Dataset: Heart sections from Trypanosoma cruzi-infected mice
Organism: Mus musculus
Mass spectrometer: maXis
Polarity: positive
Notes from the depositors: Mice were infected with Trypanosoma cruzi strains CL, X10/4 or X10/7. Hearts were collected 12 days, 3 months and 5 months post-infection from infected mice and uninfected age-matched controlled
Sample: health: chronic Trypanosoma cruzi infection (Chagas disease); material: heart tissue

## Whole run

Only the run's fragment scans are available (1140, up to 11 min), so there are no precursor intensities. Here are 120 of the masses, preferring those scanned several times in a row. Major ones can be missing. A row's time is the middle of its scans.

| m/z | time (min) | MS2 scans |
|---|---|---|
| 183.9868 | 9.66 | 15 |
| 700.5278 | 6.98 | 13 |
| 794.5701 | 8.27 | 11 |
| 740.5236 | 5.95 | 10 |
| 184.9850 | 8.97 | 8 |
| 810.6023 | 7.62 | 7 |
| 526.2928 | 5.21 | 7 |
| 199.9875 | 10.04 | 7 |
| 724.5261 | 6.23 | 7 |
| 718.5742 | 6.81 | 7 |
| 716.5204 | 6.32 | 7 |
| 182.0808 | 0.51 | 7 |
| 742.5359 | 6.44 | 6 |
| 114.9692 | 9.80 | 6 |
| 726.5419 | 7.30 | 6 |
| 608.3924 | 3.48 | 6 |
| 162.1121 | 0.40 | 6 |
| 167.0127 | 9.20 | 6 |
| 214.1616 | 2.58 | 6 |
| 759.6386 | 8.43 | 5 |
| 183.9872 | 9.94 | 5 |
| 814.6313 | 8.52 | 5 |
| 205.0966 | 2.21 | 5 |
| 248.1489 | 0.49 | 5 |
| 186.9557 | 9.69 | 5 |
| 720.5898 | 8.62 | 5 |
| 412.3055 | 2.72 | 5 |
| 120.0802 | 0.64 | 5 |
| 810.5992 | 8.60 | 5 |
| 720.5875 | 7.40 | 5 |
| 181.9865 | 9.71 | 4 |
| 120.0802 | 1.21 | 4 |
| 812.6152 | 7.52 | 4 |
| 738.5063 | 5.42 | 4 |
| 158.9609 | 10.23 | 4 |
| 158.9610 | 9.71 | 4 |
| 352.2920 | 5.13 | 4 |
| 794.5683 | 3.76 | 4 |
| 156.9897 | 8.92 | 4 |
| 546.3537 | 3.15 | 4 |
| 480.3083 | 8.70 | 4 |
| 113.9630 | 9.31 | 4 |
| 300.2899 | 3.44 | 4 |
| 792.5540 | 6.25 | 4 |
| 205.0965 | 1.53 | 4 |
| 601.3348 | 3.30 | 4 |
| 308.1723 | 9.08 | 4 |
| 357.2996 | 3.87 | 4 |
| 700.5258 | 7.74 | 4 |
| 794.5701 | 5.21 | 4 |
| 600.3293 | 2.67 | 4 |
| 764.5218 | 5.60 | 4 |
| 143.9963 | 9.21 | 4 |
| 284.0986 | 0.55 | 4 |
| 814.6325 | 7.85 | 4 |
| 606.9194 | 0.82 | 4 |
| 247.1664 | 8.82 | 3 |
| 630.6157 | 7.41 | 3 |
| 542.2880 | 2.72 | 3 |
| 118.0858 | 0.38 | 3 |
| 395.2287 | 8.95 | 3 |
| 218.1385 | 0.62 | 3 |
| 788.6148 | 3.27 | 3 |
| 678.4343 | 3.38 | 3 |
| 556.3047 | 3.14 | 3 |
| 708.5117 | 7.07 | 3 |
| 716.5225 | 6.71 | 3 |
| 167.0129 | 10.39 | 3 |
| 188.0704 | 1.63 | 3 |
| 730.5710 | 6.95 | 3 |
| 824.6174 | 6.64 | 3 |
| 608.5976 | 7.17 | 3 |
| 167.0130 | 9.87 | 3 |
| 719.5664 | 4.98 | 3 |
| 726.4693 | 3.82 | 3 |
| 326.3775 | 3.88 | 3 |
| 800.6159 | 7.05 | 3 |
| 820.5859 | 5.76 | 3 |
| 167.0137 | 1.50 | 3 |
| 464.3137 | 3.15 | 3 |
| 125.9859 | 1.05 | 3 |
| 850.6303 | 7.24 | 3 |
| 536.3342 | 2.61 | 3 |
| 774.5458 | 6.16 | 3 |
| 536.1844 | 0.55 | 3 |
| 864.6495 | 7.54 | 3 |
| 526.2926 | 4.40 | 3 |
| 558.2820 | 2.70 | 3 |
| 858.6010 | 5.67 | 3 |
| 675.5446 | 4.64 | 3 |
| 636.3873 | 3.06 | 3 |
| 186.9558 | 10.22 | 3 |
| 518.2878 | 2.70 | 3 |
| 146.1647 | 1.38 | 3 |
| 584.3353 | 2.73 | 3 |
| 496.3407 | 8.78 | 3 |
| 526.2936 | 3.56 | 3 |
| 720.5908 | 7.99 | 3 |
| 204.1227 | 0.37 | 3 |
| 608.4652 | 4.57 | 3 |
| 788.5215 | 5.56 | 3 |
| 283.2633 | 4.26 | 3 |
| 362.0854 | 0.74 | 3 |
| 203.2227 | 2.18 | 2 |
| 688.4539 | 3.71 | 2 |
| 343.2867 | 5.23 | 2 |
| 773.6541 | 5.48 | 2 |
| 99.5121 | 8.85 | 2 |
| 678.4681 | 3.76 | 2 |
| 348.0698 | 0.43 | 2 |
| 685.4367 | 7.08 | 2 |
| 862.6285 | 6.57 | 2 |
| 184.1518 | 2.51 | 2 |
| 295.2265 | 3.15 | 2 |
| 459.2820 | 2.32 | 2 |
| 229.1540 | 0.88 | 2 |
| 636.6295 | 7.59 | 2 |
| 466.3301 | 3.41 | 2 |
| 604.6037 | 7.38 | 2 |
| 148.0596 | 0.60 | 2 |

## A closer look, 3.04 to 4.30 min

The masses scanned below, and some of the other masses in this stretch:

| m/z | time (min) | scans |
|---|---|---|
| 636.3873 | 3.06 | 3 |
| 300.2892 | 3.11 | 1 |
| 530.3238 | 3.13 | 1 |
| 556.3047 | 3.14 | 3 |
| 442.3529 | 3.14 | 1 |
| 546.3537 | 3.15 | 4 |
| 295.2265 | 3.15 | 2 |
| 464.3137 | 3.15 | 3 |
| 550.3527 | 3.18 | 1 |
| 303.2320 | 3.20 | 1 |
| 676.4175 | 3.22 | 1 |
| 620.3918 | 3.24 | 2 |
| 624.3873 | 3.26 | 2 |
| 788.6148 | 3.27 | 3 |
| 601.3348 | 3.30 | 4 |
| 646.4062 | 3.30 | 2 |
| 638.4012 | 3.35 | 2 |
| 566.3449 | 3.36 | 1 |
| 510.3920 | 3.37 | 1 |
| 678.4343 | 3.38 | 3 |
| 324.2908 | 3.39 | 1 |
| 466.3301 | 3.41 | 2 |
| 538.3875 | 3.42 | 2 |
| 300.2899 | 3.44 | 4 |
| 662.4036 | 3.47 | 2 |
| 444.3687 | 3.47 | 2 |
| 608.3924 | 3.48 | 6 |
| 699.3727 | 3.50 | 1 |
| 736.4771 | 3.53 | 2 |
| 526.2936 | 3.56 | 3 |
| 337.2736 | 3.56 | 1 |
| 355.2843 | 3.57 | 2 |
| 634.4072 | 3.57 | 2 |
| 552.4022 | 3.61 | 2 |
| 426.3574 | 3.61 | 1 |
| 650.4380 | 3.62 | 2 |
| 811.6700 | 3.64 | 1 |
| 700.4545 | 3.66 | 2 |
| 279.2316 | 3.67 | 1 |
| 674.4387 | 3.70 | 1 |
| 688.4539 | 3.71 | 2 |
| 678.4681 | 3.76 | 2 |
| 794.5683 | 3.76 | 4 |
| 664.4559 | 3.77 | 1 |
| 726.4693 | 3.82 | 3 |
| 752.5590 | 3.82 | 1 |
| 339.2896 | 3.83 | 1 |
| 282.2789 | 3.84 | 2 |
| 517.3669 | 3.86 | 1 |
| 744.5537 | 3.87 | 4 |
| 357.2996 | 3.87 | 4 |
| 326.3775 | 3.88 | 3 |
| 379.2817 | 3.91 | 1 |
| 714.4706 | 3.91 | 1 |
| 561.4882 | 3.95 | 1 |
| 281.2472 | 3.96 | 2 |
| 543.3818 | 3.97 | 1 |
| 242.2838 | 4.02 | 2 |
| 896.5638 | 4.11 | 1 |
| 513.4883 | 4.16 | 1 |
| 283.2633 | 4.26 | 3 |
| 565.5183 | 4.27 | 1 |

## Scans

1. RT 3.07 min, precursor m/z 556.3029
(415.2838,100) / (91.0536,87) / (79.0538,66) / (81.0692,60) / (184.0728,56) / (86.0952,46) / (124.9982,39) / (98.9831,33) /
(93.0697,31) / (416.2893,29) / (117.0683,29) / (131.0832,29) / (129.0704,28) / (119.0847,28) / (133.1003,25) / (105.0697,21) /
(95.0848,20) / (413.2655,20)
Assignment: Ion formula C28H47NO8P+; adduct and structure open. (p = 0.97). Likely class: Glycerophospholipids.
Peak formulas, by exact mass: 79.0538 C6H7+; 81.0692 C6H9+; 86.0952 C5H12N+; 91.0536 C7H7+; 93.0697 C7H9+; 95.0848 C7H11+; 98.9831 H4O4P+; 105.0697 C8H9+; 117.0683 C9H9+; 119.0847 C9H11+; 129.0704 C10H9+; 133.1003 C10H13+; 415.2838 C26H39O4+ (C2H8NO4P lost)

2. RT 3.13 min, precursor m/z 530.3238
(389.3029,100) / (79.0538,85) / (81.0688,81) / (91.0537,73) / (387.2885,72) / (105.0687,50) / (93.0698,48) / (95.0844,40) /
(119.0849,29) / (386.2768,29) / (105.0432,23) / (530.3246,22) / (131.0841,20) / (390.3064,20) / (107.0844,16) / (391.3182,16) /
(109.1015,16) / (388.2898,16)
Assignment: [M+H]+ of LPE 22:4, C27H48NO7P (rule-based lipid annotation).
Peak formulas, by exact mass: 79.0538 C6H7+; 81.0688 C6H9+; 91.0537 C7H7+; 93.0698 C7H9+; 95.0844 C7H11+; 105.0687 C8H9+; 107.0844 C8H11+; 109.1015 C8H13+; 119.0849 C9H11+; 131.0841 C10H11+; 386.2768 C21H41NO3P+ (C6H8O4 lost); 387.2885 C25H39O3+; 389.3029 C25H41O3+ (C2H8NO4P lost); 391.3182 C25H43O3+ (C2H6NO4P lost); 530.3246 C27H49NO7P+ (precursor)

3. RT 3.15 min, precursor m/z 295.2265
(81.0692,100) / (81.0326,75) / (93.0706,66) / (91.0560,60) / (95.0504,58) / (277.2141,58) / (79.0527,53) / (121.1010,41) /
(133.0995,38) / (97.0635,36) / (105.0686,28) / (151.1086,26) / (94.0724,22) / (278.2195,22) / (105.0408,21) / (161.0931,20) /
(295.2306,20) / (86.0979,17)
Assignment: Formula only (level 4): ion C18H31O3+; adduct uncertain.
Peak formulas, by exact mass: 79.0527 C6H7+; 81.0326 C5H5O+; 81.0692 C6H9+; 93.0706 C7H9+; 97.0635 C6H9O+ (C12H22O2 lost); 105.0686 C8H9+ (C10H22O3 lost); 121.1010 C9H13+ (C9H18O3 lost); 133.0995 C10H13+ (C8H18O3 lost); 277.2141 C18H29O2+ (H2O lost)

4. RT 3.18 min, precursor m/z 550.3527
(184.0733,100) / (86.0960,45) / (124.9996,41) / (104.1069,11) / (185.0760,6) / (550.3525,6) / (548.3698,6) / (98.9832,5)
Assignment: Ion formula C27H53NO8P+; adduct and structure open. (p = 1.00). Likely class: Glycerophospholipids.
Peak formulas, by exact mass: 86.0960 C5H12N+; 98.9832 H4O4P+; 104.1069 C5H14NO+; 550.3525 C27H53NO8P+ (precursor)

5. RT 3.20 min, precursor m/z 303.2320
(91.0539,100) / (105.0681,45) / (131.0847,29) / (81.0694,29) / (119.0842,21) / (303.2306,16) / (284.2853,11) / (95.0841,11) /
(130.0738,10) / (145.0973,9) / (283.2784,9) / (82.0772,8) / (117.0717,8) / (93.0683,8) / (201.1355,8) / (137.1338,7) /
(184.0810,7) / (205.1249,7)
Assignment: Ion formula C20H31O2+; adduct and structure open. (p = 1.00).
Peak formulas, by exact mass: 81.0694 C6H9+; 91.0539 C7H7+; 93.0683 C7H9+; 95.0841 C7H11+; 105.0681 C8H9+ (C12H22O2 lost); 119.0842 C9H11+ (C11H20O2 lost); 131.0847 C10H11+ (C10H20O2 lost); 303.2306 C20H31O2+ (precursor)

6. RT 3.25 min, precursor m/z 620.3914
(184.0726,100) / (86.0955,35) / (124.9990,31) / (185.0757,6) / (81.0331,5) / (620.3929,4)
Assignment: Ion formula C31H59NO9P+; adduct and structure open. (p = 0.99). Likely class: Glycerophospholipids.
Peak formulas, by exact mass: 81.0331 C5H5O+; 86.0955 C5H12N+; 620.3929 C31H59NO9P+ (precursor)

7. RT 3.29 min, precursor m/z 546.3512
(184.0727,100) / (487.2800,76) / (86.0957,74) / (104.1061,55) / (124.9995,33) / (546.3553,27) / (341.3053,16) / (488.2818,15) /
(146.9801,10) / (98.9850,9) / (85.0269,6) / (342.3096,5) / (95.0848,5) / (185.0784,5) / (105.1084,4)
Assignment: Ion formula C26H54NNaO7P+; adduct and structure open. (p = 1.00). Likely class: Glycerophospholipids.
Peak formulas, by exact mass: 86.0957 C5H12N+; 95.0848 C7H11+; 104.1061 C5H14NO+; 146.9801 C2H5NaO4P+; 341.3053 C21H41O3+; 487.2800 C23H45NaO7P+ (C3H9N lost); 546.3553 C26H54NNaO7P+ (precursor)

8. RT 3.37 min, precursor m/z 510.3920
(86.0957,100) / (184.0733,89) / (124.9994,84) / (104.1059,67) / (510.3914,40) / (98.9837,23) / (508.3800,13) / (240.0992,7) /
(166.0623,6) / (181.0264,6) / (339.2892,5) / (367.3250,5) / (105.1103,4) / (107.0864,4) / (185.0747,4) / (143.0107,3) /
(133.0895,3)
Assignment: Tentative: LPC O-18:0 (C26H56NO6P, [M+H]+). Belongs to ether lysophosphatidylcholine.
Peak formulas, by exact mass: 86.0957 C5H12N+; 98.9837 H4O4P+; 104.1059 C5H14NO+; 166.0623 C5H13NO3P+; 510.3914 C26H57NO6P+ (precursor)

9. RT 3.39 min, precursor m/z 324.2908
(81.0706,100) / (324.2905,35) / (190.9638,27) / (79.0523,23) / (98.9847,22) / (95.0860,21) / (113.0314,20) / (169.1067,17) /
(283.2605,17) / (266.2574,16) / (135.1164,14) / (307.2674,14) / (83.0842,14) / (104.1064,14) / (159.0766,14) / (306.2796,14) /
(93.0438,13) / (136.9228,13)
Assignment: A weak lead: NAE 18:2, C20H37NO2, [M+H]+.

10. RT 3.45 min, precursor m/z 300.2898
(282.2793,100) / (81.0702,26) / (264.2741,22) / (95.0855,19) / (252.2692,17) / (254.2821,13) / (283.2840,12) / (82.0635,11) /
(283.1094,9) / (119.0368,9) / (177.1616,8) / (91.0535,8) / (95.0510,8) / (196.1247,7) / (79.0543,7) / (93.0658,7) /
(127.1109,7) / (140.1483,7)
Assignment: Ion formula C18H38NO2+; adduct and structure open. (p = 0.99).
Peak formulas, by exact mass: 79.0543 C6H7+; 81.0702 C6H9+; 82.0635 C5H8N+; 91.0535 C7H7+; 95.0855 C7H11+; 127.1109 C8H15O+ (C10H23NO lost); 252.2692 C17H34N+ (CH4O2 lost); 254.2821 C17H36N+ (CH2O2 lost); 282.2793 C18H36NO+ (H2O lost)

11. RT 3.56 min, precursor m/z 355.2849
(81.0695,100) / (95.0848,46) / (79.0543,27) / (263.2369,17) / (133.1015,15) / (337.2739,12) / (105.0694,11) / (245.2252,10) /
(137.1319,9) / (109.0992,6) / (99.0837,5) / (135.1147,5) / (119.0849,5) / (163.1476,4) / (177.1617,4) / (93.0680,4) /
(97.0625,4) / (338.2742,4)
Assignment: [M+H]+ of C21H38O4. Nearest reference: MG 18:2; the fit is partial. (monoacylglycerol).
Peak formulas, by exact mass: 79.0543 C6H7+; 81.0695 C6H9+; 93.0680 C7H9+; 95.0848 C7H11+; 105.0694 C8H9+; 109.0992 C8H13+; 119.0849 C9H11+; 133.1015 C10H13+; 135.1147 C10H15+; 137.1319 C10H17+; 163.1476 C12H19+ (C9H20O4 lost); 177.1617 C13H21+ (C8H18O4 lost); 245.2252 C18H29+; 263.2369 C18H31O+ (C3H8O3 lost); 337.2739 C21H37O3+ (H2O lost)

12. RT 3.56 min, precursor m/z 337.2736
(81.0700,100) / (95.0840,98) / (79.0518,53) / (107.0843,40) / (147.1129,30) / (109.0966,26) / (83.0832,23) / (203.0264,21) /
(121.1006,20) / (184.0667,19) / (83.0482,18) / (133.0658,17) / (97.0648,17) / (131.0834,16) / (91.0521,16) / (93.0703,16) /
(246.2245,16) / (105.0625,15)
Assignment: Appears at about the same time as scan 11, and together they fit one molecule, C21H38O4, as [M+H]+ there and [M+H-H2O]+ here. Going by this scan only: Low-mass fragments fit 121.1006 C9H13+, 93.0703 C7H9+, 81.0700 C6H9+.

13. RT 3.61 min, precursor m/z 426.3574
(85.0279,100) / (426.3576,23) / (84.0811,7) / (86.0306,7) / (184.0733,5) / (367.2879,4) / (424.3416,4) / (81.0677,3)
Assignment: Ion formula C25H48NO4+; adduct and structure open. (p = 1.00). Likely class: Fatty Acyls.
Peak formulas, by exact mass: 84.0811 C5H10N+; 85.0279 C4H5O2+; 426.3576 C25H48NO4+ (precursor)

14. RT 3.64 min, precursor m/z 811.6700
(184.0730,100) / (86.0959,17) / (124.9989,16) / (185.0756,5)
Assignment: SM 42:3;O2, C47H91N2O6P, [M+H]+; sphingomyelin by its class-specific fragments.
Peak formulas, by exact mass: 86.0959 C5H12N+

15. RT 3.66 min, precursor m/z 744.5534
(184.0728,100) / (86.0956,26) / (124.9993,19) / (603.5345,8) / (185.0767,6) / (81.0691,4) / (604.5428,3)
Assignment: Ion formula C41H79NO8P+; adduct and structure open. (p = 0.99). Likely class: Glycerophospholipids.
Peak formulas, by exact mass: 86.0956 C5H12N+; 603.5345 C39H71O4+ (C2H8NO4P lost)

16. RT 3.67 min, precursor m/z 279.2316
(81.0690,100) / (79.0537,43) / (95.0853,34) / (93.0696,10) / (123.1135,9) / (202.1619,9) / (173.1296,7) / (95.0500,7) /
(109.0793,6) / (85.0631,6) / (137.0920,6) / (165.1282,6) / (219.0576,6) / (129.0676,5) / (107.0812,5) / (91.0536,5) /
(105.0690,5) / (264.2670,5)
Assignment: Ion formula C18H31O2+; adduct and structure open. (p = 1.00).
Peak formulas, by exact mass: 79.0537 C6H7+; 81.0690 C6H9+ (C12H22O2 lost); 85.0631 C5H9O+ (C13H22O lost); 91.0536 C7H7+ (C11H24O2 lost); 93.0696 C7H9+ (C11H22O2 lost); 95.0500 C6H7O+ (C12H24O lost); 95.0853 C7H11+ (C11H20O2 lost); 105.0690 C8H9+ (C10H22O2 lost)

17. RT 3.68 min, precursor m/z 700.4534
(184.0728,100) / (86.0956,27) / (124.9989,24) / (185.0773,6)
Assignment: Ion formula probably C35H68NNaO9P+. (p = 0.89). Likely class: Glycerophospholipids. This ion alone may not settle the call.
Peak formulas, by exact mass: 86.0956 C5H12N+

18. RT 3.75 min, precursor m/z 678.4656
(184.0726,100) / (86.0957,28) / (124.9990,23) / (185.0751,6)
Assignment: Ion formula C35H69NO9P+; adduct and structure open. (p = 0.98). Likely class: Glycerophospholipids.
Peak formulas, by exact mass: 86.0957 C5H12N+

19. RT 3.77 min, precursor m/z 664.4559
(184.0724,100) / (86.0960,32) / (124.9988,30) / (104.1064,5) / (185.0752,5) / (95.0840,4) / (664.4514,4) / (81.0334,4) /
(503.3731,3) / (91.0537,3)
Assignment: Probably PC 26:1;O, C34H66NO9P, as [M+H]+. (p = 0.76).
Peak formulas, by exact mass: 86.0960 C5H12N+; 95.0840 C7H11+; 104.1064 C5H14NO+; 664.4514 C34H67NO9P+ (precursor)

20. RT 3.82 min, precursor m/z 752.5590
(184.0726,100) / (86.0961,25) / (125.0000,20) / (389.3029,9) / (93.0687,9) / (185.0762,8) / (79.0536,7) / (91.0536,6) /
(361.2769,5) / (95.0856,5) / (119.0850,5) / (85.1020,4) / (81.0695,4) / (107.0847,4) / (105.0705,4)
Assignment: Ion formula probably C41H80NNaO7P+. This ion alone may not settle the call. (p = 0.58).
Peak formulas, by exact mass: 79.0536 C6H7+; 81.0695 C6H9+; 85.1020 C6H13+; 86.0961 C5H12N+; 91.0536 C7H7+; 93.0687 C7H9+; 95.0856 C7H11+; 119.0850 C9H11+

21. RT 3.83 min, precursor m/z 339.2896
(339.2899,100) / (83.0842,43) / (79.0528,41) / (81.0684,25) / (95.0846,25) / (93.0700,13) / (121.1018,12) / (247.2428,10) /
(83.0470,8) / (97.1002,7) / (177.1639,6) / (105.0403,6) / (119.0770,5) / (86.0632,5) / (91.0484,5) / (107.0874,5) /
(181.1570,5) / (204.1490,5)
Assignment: [M+H-H2O]+ of MG 18:1, C21H40O4. (p = 0.93).
Peak formulas, by exact mass: 79.0528 C6H7+; 81.0684 C6H9+; 83.0842 C6H11+; 93.0700 C7H9+; 95.0846 C7H11+; 97.1002 C7H13+; 121.1018 C9H13+; 177.1639 C13H21+ (C8H18O3 lost); 181.1570 C12H21O+ (C9H18O2 lost); 247.2428 C18H31+ (C3H8O3 lost); 339.2899 C21H39O3+ (precursor)

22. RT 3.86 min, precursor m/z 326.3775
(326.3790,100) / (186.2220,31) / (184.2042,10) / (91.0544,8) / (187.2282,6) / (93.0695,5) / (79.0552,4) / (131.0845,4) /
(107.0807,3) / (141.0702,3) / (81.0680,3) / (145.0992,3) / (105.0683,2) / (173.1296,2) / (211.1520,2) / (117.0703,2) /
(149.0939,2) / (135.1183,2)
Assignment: Ion formula probably C22H48N+. (p = 0.88). Likely class: Organonitrogen compounds.
Peak formulas, by exact mass: 184.2042 C12H26N+ (C10H22 lost); 186.2220 C12H28N+ (C10H20 lost); 326.3790 C22H48N+ (precursor)

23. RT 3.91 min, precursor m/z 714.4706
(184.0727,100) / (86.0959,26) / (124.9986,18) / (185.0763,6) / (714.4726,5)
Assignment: Ion formula C38H69NO9P+; adduct and structure open. (p = 0.90). Likely class: Glycerophospholipids.
Peak formulas, by exact mass: 86.0959 C5H12N+; 714.4726 C38H69NO9P+ (precursor)

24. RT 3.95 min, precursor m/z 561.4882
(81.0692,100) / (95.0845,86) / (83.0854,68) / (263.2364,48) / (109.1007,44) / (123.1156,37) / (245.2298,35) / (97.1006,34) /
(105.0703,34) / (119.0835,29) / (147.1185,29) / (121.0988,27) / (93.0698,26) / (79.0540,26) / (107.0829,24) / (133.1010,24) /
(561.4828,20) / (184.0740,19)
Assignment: Low-mass fragments fit 133.1010 C10H13+, 109.1007 C8H13+, 105.0703 C8H9+, 97.1006 C7H13+, 93.0698 C7H9+, 83.0854 C6H11+, 81.0692 C6H9+, 79.0540 C6H7+.

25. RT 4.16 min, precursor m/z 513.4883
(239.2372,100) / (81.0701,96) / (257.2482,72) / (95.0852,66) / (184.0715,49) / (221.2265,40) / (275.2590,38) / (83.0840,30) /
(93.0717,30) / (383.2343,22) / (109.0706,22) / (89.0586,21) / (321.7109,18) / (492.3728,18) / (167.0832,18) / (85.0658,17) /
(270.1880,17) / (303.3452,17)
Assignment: The ion at 257.2482 would be the monomer if this is a proton-bound dimer. Formula candidates: C32H65O4+, score 0.72. If right, neutral C32H64O4, [M+H]+. Assuming C32H65O4+: assigned ions: 275.2590 C16H35O3+, 257.2482 C16H33O2+, 239.2372 C16H31O+, 221.2265 C16H29+, 95.0852 C7H11+, 85.0658 C5H9O+, 83.0840 C6H11+, 81.0701 C6H9+.

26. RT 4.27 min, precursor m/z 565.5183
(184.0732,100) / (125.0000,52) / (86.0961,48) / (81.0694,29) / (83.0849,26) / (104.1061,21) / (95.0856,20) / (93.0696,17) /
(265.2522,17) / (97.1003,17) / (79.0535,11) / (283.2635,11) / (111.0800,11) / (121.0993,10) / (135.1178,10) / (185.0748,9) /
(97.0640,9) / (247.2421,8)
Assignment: Low-mass fragments fit 104.1061 C5H14NO+, 97.1003 C7H13+, 95.0856 C7H11+, 93.0696 C7H9+, 86.0961 C5H12N+, 83.0849 C6H11+, 81.0694 C6H9+. Possible markers: 104.1061 (choline).

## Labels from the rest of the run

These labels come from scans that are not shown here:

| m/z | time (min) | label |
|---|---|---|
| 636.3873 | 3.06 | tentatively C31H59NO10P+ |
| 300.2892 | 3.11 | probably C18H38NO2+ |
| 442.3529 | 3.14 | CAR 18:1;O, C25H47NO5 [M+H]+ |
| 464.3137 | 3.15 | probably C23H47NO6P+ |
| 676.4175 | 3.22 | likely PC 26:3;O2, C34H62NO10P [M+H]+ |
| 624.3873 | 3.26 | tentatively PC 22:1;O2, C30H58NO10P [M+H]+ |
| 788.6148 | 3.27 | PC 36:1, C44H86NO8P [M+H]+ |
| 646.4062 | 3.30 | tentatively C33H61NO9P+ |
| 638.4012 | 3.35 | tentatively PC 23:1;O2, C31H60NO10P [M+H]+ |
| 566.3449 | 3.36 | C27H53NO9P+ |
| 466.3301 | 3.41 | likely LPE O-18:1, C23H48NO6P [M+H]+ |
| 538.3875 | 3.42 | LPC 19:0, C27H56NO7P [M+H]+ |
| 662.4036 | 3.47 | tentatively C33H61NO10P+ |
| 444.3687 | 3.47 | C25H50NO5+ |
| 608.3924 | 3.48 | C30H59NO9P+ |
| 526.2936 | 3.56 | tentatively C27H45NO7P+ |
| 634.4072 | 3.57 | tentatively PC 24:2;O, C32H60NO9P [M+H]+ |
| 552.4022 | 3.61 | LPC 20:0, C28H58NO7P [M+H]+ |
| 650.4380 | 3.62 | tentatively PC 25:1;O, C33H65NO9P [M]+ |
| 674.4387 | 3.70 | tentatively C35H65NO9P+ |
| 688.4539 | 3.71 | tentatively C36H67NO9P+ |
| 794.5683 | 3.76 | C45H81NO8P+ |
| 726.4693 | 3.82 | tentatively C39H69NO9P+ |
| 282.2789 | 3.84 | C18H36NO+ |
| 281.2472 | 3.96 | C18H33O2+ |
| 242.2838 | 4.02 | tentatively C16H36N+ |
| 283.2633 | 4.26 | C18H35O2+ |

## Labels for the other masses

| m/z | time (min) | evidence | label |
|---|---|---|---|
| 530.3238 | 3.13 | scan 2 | LPE 22:4, C27H48NO7P [M+H]+ |
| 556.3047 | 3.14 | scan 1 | C28H47NO8P+ |
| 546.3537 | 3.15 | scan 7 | C26H54NNaO7P+ |
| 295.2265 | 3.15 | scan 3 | C18H31O3+ |
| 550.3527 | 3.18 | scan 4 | C27H53NO8P+ |
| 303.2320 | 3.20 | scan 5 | C20H31O2+ |
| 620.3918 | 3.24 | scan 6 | C31H59NO9P+ |
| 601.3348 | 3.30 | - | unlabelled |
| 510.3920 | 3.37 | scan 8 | tentatively LPC O-18:0 or an isomer, C26H56NO6P [M+H]+ |
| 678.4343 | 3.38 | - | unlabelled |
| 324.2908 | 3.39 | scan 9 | tentatively NAE 18:2, C20H37NO2 [M+H]+ |
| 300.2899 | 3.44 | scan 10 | C18H38NO2+ |
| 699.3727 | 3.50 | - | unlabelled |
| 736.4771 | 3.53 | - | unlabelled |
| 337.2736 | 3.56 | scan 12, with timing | probably [M+H-H2O]+ of the molecule that gives 355.2843 (tentatively MG 18:2 or an isomer) |
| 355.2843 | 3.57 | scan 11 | tentatively MG 18:2 or an isomer, C21H38O4 [M+H]+ |
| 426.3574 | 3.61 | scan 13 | C25H48NO4+ |
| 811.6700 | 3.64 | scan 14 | SM 42:3;O2, C47H91N2O6P [M+H]+ |
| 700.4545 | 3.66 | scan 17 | tentatively C35H68NNaO9P+ |
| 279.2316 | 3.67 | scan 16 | C18H31O2+ |
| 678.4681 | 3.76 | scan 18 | C35H69NO9P+ |
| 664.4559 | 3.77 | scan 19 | likely PC 26:1;O, C34H66NO9P [M+H]+ |
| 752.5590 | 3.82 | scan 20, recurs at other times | tentatively C41H80NNaO7P+ (perhaps background, or a peak's tail) |
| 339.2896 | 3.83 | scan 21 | MG 18:1, C21H40O4 [M+H-H2O]+ |
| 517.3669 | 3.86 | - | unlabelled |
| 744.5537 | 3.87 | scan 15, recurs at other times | C41H79NO8P+ (perhaps background, or a peak's tail) |
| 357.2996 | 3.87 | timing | probably [M+H]+ of the molecule that gives 339.2896 (MG 18:1) |
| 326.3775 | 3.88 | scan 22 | tentatively C22H48N+ |
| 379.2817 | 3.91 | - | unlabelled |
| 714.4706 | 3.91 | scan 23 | C38H69NO9P+ |
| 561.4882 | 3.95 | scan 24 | unlabelled |
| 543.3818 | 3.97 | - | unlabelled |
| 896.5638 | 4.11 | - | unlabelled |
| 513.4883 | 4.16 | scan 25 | unlabelled |
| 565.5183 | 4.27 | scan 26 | unlabelled |

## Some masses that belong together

- At 3.57 min, 2 masses probably come from one molecule, tentatively MG 18:2 or an isomer (C21H38O4): 355.2843 [M+H]+ and 337.2736 [M+H-H2O]+.
- At 3.83 min, 2 masses probably come from one molecule, MG 18:1 (C21H40O4): 339.2896 [M+H-H2O]+ and 357.2996 [M+H]+.